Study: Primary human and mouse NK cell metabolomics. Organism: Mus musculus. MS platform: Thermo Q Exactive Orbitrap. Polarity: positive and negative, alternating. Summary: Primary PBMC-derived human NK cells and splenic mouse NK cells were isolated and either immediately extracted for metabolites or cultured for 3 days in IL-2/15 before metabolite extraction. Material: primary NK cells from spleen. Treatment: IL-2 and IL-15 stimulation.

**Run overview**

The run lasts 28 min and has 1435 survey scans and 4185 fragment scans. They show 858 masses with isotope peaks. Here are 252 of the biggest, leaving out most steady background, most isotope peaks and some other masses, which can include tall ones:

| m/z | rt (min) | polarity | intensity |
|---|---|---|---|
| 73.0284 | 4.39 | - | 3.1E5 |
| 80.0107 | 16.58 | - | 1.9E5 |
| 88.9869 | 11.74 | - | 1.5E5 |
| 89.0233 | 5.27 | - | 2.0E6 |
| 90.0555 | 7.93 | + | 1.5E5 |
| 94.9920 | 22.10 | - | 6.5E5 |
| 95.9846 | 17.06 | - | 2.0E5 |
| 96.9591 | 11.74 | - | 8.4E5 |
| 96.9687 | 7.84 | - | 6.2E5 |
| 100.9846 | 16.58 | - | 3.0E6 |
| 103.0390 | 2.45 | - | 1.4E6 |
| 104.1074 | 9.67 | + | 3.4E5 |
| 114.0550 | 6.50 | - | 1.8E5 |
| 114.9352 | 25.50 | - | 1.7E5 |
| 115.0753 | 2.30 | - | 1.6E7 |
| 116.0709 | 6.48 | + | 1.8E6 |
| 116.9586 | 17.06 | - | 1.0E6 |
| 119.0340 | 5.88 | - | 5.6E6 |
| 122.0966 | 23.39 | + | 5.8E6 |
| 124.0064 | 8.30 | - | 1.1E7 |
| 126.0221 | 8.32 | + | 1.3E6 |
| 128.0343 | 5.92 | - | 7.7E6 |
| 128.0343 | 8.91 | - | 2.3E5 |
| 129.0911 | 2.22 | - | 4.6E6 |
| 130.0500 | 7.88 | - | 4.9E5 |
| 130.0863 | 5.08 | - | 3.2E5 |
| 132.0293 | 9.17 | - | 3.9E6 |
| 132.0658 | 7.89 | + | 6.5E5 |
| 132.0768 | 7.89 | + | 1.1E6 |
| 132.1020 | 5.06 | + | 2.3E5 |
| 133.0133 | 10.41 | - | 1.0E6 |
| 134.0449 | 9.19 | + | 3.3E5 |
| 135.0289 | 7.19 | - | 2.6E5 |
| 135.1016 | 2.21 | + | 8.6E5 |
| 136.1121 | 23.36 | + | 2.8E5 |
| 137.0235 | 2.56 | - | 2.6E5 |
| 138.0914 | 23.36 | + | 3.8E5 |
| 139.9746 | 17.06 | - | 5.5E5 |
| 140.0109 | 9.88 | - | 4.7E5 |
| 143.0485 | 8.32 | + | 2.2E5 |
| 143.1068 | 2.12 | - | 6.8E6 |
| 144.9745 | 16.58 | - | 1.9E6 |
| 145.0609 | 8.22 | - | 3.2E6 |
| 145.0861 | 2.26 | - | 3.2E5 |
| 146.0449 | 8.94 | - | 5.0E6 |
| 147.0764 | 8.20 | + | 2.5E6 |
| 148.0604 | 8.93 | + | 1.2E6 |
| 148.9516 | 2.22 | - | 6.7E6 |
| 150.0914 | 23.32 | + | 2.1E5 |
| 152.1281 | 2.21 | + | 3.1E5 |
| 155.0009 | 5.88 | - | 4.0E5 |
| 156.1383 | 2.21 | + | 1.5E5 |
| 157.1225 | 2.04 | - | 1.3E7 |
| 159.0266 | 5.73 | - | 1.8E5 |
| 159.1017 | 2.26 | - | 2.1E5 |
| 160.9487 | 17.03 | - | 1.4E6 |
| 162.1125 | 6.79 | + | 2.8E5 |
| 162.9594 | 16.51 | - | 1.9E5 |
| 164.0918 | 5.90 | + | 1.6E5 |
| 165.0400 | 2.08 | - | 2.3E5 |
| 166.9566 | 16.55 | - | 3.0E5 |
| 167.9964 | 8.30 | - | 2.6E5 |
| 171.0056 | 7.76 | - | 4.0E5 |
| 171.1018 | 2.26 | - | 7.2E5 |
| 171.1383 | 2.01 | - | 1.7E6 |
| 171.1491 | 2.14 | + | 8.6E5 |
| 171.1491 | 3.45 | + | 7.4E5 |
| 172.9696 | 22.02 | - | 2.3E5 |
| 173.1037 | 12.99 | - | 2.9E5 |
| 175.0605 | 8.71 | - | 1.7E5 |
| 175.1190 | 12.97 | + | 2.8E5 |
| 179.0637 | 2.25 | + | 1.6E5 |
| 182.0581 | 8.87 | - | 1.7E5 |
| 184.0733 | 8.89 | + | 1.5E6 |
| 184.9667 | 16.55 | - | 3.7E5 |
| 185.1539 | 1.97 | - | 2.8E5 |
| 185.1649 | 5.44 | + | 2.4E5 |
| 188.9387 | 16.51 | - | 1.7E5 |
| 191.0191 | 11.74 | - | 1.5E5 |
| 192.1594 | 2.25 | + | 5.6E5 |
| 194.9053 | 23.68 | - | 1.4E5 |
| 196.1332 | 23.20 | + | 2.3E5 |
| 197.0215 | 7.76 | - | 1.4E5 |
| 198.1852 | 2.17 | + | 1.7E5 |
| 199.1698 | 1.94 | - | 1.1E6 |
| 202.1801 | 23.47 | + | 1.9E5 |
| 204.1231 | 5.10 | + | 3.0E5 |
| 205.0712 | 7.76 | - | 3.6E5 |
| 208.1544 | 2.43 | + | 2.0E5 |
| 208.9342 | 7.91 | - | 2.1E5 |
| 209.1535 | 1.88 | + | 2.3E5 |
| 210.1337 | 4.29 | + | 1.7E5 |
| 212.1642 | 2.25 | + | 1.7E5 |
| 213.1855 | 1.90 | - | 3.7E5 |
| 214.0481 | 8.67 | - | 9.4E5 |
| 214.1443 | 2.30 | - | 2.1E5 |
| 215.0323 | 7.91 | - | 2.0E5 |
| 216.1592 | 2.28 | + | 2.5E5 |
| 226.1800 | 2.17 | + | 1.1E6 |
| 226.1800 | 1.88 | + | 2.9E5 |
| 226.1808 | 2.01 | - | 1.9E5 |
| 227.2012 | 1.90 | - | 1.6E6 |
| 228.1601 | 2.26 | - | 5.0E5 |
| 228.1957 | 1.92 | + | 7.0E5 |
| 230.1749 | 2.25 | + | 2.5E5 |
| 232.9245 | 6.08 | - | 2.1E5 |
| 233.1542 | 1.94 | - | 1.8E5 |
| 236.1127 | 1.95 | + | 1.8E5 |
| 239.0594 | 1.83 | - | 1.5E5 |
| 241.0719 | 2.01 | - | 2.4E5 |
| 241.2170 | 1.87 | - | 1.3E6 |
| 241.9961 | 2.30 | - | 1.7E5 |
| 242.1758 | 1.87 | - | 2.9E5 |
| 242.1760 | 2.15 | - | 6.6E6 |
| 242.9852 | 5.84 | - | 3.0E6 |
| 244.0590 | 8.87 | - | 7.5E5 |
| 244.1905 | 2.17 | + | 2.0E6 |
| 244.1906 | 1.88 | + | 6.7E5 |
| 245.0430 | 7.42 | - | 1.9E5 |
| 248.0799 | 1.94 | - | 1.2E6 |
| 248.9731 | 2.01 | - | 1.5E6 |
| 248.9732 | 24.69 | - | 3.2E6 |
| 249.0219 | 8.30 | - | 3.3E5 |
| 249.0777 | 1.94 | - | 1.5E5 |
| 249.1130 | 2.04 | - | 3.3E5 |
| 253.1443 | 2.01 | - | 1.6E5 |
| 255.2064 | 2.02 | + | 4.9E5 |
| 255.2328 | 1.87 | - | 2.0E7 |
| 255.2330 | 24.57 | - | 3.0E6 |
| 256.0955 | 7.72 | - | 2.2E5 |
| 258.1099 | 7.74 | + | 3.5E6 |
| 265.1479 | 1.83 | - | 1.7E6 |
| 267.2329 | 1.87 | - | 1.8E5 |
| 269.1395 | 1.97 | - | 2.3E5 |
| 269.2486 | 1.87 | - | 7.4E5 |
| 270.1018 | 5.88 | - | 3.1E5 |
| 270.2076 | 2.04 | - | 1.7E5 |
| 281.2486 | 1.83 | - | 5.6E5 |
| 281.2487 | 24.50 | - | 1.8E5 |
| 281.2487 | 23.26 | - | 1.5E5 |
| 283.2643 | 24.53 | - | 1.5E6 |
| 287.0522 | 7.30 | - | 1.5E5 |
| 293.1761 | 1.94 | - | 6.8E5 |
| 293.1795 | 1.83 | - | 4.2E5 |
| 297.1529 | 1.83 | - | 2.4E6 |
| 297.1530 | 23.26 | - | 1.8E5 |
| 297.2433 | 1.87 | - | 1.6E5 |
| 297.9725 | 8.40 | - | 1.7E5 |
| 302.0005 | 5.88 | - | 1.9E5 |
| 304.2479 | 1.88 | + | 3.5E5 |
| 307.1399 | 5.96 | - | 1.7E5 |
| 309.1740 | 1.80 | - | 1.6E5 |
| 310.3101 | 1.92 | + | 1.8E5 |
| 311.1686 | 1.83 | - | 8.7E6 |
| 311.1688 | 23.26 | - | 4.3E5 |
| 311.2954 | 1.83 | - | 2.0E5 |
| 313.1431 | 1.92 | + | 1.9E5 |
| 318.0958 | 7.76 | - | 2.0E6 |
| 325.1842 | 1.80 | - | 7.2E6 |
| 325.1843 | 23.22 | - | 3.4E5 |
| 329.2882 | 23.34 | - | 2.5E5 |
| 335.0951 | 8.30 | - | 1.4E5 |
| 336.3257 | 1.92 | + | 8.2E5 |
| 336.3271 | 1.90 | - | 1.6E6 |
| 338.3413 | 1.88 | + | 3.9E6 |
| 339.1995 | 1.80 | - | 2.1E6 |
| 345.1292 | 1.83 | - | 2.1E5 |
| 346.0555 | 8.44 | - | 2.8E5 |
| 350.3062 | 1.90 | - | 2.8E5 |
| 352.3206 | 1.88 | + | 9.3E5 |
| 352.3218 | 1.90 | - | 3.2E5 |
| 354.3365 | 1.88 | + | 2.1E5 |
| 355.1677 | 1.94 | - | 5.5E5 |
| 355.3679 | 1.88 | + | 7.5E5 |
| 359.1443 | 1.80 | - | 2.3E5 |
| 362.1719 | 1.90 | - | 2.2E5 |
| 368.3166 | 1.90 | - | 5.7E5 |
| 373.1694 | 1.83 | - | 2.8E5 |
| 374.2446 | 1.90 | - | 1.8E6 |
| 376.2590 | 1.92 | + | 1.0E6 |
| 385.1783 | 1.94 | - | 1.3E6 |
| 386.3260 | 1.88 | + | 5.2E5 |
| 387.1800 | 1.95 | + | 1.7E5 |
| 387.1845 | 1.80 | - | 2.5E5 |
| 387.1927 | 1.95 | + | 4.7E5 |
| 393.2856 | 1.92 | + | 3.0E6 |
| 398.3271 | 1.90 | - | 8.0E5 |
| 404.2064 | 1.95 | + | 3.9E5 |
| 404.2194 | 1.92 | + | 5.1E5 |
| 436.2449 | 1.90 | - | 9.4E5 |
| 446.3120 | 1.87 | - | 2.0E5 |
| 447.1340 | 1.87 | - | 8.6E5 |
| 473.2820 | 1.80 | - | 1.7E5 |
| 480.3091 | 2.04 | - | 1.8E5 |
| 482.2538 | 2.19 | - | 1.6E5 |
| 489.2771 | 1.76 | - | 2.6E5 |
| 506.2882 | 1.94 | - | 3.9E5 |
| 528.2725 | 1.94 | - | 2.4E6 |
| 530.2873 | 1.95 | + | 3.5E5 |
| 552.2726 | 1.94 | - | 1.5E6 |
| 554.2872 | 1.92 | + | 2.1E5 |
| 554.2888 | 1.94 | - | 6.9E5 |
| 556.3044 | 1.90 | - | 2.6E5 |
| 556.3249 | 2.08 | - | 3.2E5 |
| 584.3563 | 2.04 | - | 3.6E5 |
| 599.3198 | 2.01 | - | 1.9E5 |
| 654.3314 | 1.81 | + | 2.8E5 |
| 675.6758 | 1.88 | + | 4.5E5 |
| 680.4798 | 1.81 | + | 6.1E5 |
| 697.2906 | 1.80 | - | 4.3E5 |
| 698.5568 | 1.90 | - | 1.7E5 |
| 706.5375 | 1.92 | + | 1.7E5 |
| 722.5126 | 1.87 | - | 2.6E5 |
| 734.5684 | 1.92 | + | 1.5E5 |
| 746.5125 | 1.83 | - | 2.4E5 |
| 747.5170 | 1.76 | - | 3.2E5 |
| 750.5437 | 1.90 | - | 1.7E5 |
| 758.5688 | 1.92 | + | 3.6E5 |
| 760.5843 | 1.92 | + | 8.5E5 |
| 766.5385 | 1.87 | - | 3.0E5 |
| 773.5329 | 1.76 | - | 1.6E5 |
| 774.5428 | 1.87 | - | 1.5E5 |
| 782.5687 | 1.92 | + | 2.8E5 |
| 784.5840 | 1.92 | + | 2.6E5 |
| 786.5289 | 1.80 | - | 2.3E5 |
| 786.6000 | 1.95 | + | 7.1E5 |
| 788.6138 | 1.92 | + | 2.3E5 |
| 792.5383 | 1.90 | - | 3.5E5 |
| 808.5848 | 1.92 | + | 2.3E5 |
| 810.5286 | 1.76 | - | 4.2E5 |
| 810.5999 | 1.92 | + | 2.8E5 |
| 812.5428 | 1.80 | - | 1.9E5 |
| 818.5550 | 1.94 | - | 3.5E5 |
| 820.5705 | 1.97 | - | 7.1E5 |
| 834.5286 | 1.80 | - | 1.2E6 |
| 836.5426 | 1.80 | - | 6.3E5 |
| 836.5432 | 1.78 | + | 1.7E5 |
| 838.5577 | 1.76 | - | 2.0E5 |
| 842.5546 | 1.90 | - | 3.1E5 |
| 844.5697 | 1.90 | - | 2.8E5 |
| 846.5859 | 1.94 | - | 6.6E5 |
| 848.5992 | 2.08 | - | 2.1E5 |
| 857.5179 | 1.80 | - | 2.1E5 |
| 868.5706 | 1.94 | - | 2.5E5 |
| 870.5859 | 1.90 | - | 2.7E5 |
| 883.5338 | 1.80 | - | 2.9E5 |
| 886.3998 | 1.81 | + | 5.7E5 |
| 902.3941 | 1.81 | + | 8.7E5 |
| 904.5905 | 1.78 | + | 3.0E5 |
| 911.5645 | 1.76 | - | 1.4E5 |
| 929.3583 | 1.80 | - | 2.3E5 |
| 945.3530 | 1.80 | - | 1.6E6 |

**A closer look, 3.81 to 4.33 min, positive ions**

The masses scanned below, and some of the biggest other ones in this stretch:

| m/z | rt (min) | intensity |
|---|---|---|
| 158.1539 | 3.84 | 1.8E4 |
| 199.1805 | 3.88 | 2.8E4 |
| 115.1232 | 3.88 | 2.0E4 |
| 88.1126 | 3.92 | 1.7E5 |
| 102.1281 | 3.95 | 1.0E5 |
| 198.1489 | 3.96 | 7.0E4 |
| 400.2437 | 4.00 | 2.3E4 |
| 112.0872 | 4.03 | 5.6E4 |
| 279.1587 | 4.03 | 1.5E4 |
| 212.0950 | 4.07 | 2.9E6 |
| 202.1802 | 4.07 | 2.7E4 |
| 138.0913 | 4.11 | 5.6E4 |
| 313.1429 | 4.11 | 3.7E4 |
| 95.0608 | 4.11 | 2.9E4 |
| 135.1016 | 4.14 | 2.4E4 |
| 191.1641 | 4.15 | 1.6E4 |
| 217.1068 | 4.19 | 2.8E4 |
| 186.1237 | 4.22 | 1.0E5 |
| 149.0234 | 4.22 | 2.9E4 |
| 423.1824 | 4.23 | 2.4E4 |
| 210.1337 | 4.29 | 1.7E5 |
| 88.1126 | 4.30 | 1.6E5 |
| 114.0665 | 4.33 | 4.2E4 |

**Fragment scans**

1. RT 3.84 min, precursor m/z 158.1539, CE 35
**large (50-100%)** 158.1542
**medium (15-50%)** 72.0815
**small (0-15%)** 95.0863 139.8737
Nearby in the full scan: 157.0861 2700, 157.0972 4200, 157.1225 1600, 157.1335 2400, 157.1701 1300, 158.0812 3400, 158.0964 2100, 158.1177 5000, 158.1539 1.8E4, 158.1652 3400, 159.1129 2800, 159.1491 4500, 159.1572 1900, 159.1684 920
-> Ion formula C9H20NO+; adduct and structure open.
Assigned peaks:
158.1542 = C9H20NO+ (precursor)
95.0863 = C7H11+
72.0815 = C4H10N+ (C5H10O lost)
Possible structures for C9H19NO [M+H]+ (probability):
2-[1-(ethylamino)ethyl]cyclopentan-1-ol, CCNC(C)C1CCCC1O 14%
2-[(1R)-1-(dimethylamino)ethyl]cyclopentan-1-ol, CC(C1CCCC1O)N(C)C 4%
other 82%

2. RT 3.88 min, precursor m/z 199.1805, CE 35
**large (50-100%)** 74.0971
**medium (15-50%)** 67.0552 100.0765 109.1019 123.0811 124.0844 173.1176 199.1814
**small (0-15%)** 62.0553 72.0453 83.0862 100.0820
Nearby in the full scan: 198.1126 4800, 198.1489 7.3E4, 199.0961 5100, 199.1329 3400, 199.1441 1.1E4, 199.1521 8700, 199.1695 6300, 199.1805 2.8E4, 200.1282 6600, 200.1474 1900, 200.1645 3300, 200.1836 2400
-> Ion formula C11H23N2O+; adduct and structure open. Another ion of the same compound would help confirm this.
Assigned peaks:
199.1814 = C11H23N2O+ (precursor)
109.1019 = C8H13+ (C3H10N2O lost)
100.0765 = C5H10NO+ (C6H13N lost)
83.0862 = C6H11+ (C5H12N2O lost)
74.0971 = C4H12N+ (C7H11NO lost)
72.0453 = C3H6NO+ (C8H17N lost)
67.0552 = C5H7+ (C6H16N2O lost)

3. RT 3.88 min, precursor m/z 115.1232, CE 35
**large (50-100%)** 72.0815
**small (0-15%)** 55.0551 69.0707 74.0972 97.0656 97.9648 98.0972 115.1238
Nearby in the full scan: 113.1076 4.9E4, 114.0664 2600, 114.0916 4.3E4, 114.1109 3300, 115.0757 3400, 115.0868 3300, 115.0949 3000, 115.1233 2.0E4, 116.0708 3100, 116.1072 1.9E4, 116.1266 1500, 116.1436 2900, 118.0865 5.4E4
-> Ion C6H15N2+, likely [M+H]+ of C6H14N2; structure open.
Assigned peaks:
115.1238 = C6H15N2+ (precursor)
98.0972 = C6H12N+ (NH3 lost)
74.0972 = C4H12N+ (C2H3N lost)
72.0815 = C4H10N+ (C2H5N lost)
55.0551 = C4H7+ (C2H8N2 lost)

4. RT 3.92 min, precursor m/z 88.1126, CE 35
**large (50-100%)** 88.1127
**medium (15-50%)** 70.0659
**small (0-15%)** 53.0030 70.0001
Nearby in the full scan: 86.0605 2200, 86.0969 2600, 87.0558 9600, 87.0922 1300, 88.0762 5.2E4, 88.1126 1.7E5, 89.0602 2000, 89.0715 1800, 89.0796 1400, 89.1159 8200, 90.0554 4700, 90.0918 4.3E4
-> Best ion formula, uncertain: C5H14N+.

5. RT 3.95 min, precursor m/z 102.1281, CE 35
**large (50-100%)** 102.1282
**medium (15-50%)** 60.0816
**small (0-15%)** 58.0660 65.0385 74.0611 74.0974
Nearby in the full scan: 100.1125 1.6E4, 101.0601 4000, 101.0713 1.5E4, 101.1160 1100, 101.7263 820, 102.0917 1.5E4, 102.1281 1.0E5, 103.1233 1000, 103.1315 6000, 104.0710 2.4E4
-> Ion formula C6H16N+; adduct and structure open.
Assigned peaks:
102.1282 = C6H16N+ (precursor)
74.0974 = C4H12N+ (C2H4 lost)
60.0816 = C3H10N+ (C3H6 lost)
58.0660 = C3H8N+ (C3H8 lost)

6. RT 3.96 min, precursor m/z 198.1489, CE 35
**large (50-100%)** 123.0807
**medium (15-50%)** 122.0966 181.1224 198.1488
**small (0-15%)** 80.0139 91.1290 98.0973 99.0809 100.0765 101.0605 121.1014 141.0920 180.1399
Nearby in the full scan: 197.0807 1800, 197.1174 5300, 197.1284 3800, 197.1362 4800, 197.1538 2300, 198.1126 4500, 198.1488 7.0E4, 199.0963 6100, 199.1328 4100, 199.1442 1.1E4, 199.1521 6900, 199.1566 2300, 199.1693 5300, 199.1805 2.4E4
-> Ion formula C11H20NO2+; adduct and structure open.
Assigned peaks:
198.1488 = C11H20NO2+ (precursor)
181.1224 = C11H17O2+ (NH3 lost)
180.1399 = C11H18NO+ (H2O lost)
141.0920 = C8H13O2+ (C3H7N lost)
123.0807 = C8H11O+ (C3H9NO lost)
122.0966 = C8H12N+ (C3H8O2 lost)
121.1014 = C9H13+ (C2H7NO2 lost)
101.0605 = C5H9O2+ (C6H11N lost)
100.0765 = C5H10NO+ (C6H10O lost)
98.0973 = C6H12N+ (C5H8O2 lost)

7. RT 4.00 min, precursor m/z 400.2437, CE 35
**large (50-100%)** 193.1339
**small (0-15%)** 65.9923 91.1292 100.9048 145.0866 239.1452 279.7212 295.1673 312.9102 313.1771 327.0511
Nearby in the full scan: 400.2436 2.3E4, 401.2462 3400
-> Tentative formulas, best first: C19H34N3O6+ 0.14.

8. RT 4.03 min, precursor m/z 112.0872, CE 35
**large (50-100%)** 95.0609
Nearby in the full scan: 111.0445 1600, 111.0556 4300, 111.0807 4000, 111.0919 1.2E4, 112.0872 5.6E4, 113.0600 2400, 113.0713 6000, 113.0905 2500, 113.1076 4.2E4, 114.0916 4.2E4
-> Best ion formula, uncertain: C5H10N3+. Another ion of the same compound would help confirm this.
Assigned peaks:
95.0609 = C5H7N2+ (NH3 lost)

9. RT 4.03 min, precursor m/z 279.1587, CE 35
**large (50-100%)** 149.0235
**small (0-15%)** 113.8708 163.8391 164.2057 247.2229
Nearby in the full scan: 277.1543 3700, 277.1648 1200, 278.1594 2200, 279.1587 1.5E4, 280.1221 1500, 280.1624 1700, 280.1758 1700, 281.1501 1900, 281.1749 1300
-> Tentatively Diisobutyl phthalate, CC(C)COC(=O)c1ccccc1C(=O)OCC(C)C or a related isomer (C16H22O4, [M+H]+).
Assigned peaks:
149.0235 = C8H5O3+ (C8H18O lost)
Possible structures for C16H22O4 [M+H]+ (probability):
Diisobutyl phthalate, CC(C)COC(=O)c1ccccc1C(=O)OCC(C)C 35%
Dibutyl phthalate, CCCCOC(=O)c1ccccc1C(=O)OCCCC 9%
MEHP, CCCCC(CC)COC(=O)c1ccccc1C(=O)O 4%
other 52%

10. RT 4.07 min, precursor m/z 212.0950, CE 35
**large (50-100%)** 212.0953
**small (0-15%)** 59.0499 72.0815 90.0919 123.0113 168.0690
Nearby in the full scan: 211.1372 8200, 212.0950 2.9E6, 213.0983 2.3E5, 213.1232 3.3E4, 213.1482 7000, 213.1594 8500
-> Ion formula C7H18NO4S+; adduct and structure open.
Assigned peaks:
212.0953 = C7H18NO4S+ (precursor)
168.0690 = C5H14NO3S+ (C2H4O lost)
123.0113 = C3H7O3S+ (C4H11NO lost)
90.0919 = C4H12NO+ (C3H6O3S lost)
72.0815 = C4H10N+ (C3H8O4S lost)
59.0499 = C3H7O+ (C4H11NO3S lost)

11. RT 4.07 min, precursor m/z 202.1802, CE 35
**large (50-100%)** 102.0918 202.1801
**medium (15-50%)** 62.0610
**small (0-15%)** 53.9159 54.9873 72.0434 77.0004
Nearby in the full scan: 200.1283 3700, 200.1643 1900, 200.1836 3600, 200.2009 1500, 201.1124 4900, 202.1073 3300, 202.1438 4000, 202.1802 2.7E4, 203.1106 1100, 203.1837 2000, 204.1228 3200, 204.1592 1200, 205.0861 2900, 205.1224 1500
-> Likely 4-Hydroxy-1-(2-hydroxyethyl)-2,2,6,6-tetramethylpiperidine, CC1(C)CC(O)CC(C)(C)N1CCO (C11H23NO2, [M+H]+).
Assigned peaks:
202.1801 = C11H24NO2+ (precursor)
102.0918 = C5H12NO+ (C6H12O lost)
72.0434 = C3H6NO+ (C8H18O lost)
62.0610 = C2H8NO+ (C9H16O lost)
Possible structures for C11H23NO2 [M+H]+ (probability):
4-Hydroxy-1-(2-hydroxyethyl)-2,2,6,6-tetramethylpiperidine, CC1(C)CC(O)CC(C)(C)N1CCO 82%
other 18%

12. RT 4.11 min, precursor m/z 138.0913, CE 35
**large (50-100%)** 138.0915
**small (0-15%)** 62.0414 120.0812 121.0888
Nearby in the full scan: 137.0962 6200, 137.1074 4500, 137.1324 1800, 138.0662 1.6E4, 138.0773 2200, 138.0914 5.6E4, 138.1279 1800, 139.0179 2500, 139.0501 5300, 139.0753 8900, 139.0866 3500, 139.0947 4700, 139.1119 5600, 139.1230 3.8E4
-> Ion C8H12NO+, likely [M+H]+ of C8H11NO; structure open.
Assigned peaks:
138.0915 = C8H12NO+ (precursor)
120.0812 = C8H10N+ (H2O lost)

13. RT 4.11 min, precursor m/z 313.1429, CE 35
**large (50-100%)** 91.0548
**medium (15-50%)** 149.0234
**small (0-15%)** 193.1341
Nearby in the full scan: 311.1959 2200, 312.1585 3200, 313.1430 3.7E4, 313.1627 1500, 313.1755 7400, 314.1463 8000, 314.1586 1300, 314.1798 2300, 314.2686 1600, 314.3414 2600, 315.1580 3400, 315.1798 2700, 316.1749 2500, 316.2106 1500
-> [M+H]+ of C19H20O4; probably Benzyl butyl phthalate, CCCCOC(=O)c1ccccc1C(=O)OCc1ccccc1 or a near isomer.
Assigned peaks:
149.0234 = C8H5O3+ (C11H16O lost)
91.0548 = C7H7+

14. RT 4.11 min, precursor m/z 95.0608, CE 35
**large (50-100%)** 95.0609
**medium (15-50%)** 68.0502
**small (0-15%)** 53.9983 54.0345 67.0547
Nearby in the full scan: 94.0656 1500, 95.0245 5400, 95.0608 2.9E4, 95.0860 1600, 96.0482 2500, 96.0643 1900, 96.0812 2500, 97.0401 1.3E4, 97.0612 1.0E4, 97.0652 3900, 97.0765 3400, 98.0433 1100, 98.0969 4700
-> Ion C5H7N2+, likely [M+H]+ of C5H6N2; structure open.
Assigned peaks:
95.0609 = C5H7N2+ (precursor)
68.0502 = C4H6N+ (HCN lost)
54.0345 = C3H4N+ (C2H3N lost)
Possible structures for C5H6N2 [M+H]+ (probability):
2-methylpyrazine, Cc1cnccn1 9%
1-Vinylimidazole, C=Cn1ccnc1 7%
other 84%

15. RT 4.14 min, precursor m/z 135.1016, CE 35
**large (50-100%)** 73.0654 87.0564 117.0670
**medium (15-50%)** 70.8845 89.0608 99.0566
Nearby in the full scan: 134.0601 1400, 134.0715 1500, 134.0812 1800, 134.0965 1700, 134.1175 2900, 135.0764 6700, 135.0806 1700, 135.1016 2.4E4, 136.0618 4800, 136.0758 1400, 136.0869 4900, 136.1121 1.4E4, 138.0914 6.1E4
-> Tentatively 2-(2-Ethoxyethoxy)ethanol, CCOCCOCCO or a related isomer (C6H14O3, [M+H]+). Some main peaks are unassigned, so the spectrum may be mixed.

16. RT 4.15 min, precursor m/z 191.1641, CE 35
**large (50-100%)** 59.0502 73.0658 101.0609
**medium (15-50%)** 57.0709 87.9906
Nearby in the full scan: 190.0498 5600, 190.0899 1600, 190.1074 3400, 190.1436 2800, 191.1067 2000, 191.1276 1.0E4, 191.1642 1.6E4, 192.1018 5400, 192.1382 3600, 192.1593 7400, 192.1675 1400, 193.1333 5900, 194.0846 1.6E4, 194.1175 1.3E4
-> Best ion formula, uncertain: C10H23O3+.
Assigned peaks:
101.0609 = C5H9O2+
73.0658 = C4H9O+ (C6H14O2 lost)
59.0502 = C3H7O+ (C7H16O2 lost)
57.0709 = C4H9+ (C6H14O3 lost)
Possible structures for C10H22O3 [M+H]+ (probability):
3-(3-butoxypropoxy)propan-1-ol, CCCCOCCCOCCCO (in silico) 10%
other 90%

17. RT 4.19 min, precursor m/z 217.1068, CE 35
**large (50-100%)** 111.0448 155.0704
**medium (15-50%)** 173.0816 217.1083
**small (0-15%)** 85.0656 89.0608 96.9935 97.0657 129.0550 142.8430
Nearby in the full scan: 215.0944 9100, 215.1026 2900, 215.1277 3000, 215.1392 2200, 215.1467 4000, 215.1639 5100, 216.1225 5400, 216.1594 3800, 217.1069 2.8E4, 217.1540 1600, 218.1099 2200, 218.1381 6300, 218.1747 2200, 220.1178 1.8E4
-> Tentatively Lactone G (AA-DEG), O=C1CCCCC(=O)OCCOCCO1 or a related isomer (C10H16O5, [M+H]+).
Assigned peaks:
217.1083 = C10H17O5+ (precursor)
173.0816 = C8H13O4+ (C2H4O lost)
155.0704 = C8H11O3+ (C2H6O2 lost)
129.0550 = C6H9O3+ (C4H8O2 lost)
111.0448 = C6H7O2+ (C4H10O3 lost)
97.0657 = C6H9O+ (C4H8O4 lost)
96.9935 = C4HO3+
89.0608 = C4H9O2+ (C6H8O3 lost)
85.0656 = C5H9O+ (C5H8O4 lost)
Possible structures (probability):
Lactone G (AA-DEG), O=C1CCCCC(=O)OCCOCCO1 as [M+H]+ 31%
bis(2-hydroxyethyl) hexanedioate, O=C(CCCCC(=O)OCCO)OCCO as [M+H-H2O]+ 7%
6-[2-(2-hydroxyethoxy)ethoxy]-6-oxohexanoic acid, O=C(O)CCCCC(=O)OCCOCCO as [M+H-H2O]+ 6%
other 56%

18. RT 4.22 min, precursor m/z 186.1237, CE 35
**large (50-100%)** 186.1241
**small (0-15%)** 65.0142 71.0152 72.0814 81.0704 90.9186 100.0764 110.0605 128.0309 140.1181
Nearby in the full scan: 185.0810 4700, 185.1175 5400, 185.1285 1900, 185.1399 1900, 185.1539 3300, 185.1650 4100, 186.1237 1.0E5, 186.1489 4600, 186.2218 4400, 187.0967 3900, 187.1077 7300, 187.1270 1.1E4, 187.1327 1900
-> Best ion formula, uncertain: C8H16N3O2+. This spectrum alone may not be enough to confirm it.
Assigned peaks:
186.1241 = C8H16N3O2+ (precursor)
140.1181 = C7H14N3+ (CH2O2 lost)
110.0605 = C6H8NO+ (C2H8N2O lost)
100.0764 = C5H10NO+ (C3H6N2O lost)
81.0704 = C6H9+ (C2H7N3O2 lost)
72.0814 = C4H10N+ (C4H6N2O2 lost)
65.0142 = C3HN2+

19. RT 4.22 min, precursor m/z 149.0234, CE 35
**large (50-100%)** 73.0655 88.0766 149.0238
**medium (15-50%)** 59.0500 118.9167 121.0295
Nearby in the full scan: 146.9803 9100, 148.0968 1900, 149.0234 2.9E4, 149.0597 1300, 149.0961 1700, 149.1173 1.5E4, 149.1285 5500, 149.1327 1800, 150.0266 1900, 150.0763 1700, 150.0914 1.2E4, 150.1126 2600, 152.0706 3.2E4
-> Losses from the precursor: CO to 121.0295.

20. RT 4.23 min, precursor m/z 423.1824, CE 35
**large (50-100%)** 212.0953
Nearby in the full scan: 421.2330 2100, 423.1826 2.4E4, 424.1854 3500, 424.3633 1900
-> Best ion formula, uncertain: C14H35N2O8S2+. Another ion of the same compound would help confirm this.
Assigned peaks:
212.0953 = C7H18NO4S+

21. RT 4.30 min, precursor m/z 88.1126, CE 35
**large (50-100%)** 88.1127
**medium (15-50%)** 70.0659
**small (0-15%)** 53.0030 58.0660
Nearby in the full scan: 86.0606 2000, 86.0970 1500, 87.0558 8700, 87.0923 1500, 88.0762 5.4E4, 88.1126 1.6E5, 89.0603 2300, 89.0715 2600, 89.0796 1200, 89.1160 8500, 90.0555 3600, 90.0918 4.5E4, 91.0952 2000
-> Ion formula C5H14N+; adduct and structure open.

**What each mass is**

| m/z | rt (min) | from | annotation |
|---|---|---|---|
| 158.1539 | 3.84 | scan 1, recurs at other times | C9H20NO+ (perhaps background, or a peak's tail) |
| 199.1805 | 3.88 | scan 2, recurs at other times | probably C11H23N2O+ (perhaps background, or a peak's tail) |
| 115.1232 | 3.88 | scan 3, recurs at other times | probably C6H14N2 [M+H]+ (perhaps background, or a peak's tail) |
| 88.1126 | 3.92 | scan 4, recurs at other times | tentatively C5H14N+ (perhaps background, or a peak's tail) |
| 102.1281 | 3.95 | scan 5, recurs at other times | C6H16N+ (perhaps background, or a peak's tail) |
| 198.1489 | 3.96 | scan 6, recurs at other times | C11H20NO2+ (perhaps background, or a peak's tail) |
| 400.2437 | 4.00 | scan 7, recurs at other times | unassigned (perhaps background, or a peak's tail) |
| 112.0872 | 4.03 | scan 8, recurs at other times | tentatively C5H10N3+ (perhaps background, or a peak's tail) |
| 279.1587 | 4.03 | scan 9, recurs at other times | tentatively Diisobutyl phthalate or an isomer, C16H22O4 [M+H]+, usually a lab contaminant (perhaps background, or a peak's tail) |
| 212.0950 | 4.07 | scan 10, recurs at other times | C7H18NO4S+ (perhaps background, or a peak's tail) |
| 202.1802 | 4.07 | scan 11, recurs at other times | likely 4-Hydroxy-1-(2-hydroxyethyl)-2,2,6,6-tetramethylpiperidine, C11H23NO2 [M+H]+, usually a lab contaminant (perhaps background, or a peak's tail) |
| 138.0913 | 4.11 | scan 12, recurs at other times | probably C8H11NO [M+H]+ (perhaps background, or a peak's tail) |
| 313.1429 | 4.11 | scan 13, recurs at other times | likely Benzyl butyl phthalate or an isomer, C19H20O4 [M+H]+, usually a lab contaminant (perhaps background, or a peak's tail) |
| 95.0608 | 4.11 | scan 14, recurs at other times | probably C5H6N2 [M+H]+ (perhaps background, or a peak's tail) |
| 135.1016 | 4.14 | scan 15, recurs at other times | tentatively 2-(2-Ethoxyethoxy)ethanol or an isomer, C6H14O3 [M+H]+ (the spectrum may be mixed), usually a lab contaminant (perhaps background, or a peak's tail) |
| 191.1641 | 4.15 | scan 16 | tentatively C10H23O3+ |
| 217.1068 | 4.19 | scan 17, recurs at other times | tentatively Lactone G (AA-DEG) or an isomer, C10H16O5 [M+H]+, usually a lab contaminant (perhaps background, or a peak's tail) |
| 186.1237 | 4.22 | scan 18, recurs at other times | tentatively C8H16N3O2+ (perhaps background, or a peak's tail) |
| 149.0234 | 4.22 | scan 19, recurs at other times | unassigned (perhaps background, or a peak's tail) |
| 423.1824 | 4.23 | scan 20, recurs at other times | tentatively C14H35N2O8S2+ (perhaps background, or a peak's tail) |
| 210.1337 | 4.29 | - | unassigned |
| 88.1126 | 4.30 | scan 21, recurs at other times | probably C5H14N+ (perhaps background, or a peak's tail) |
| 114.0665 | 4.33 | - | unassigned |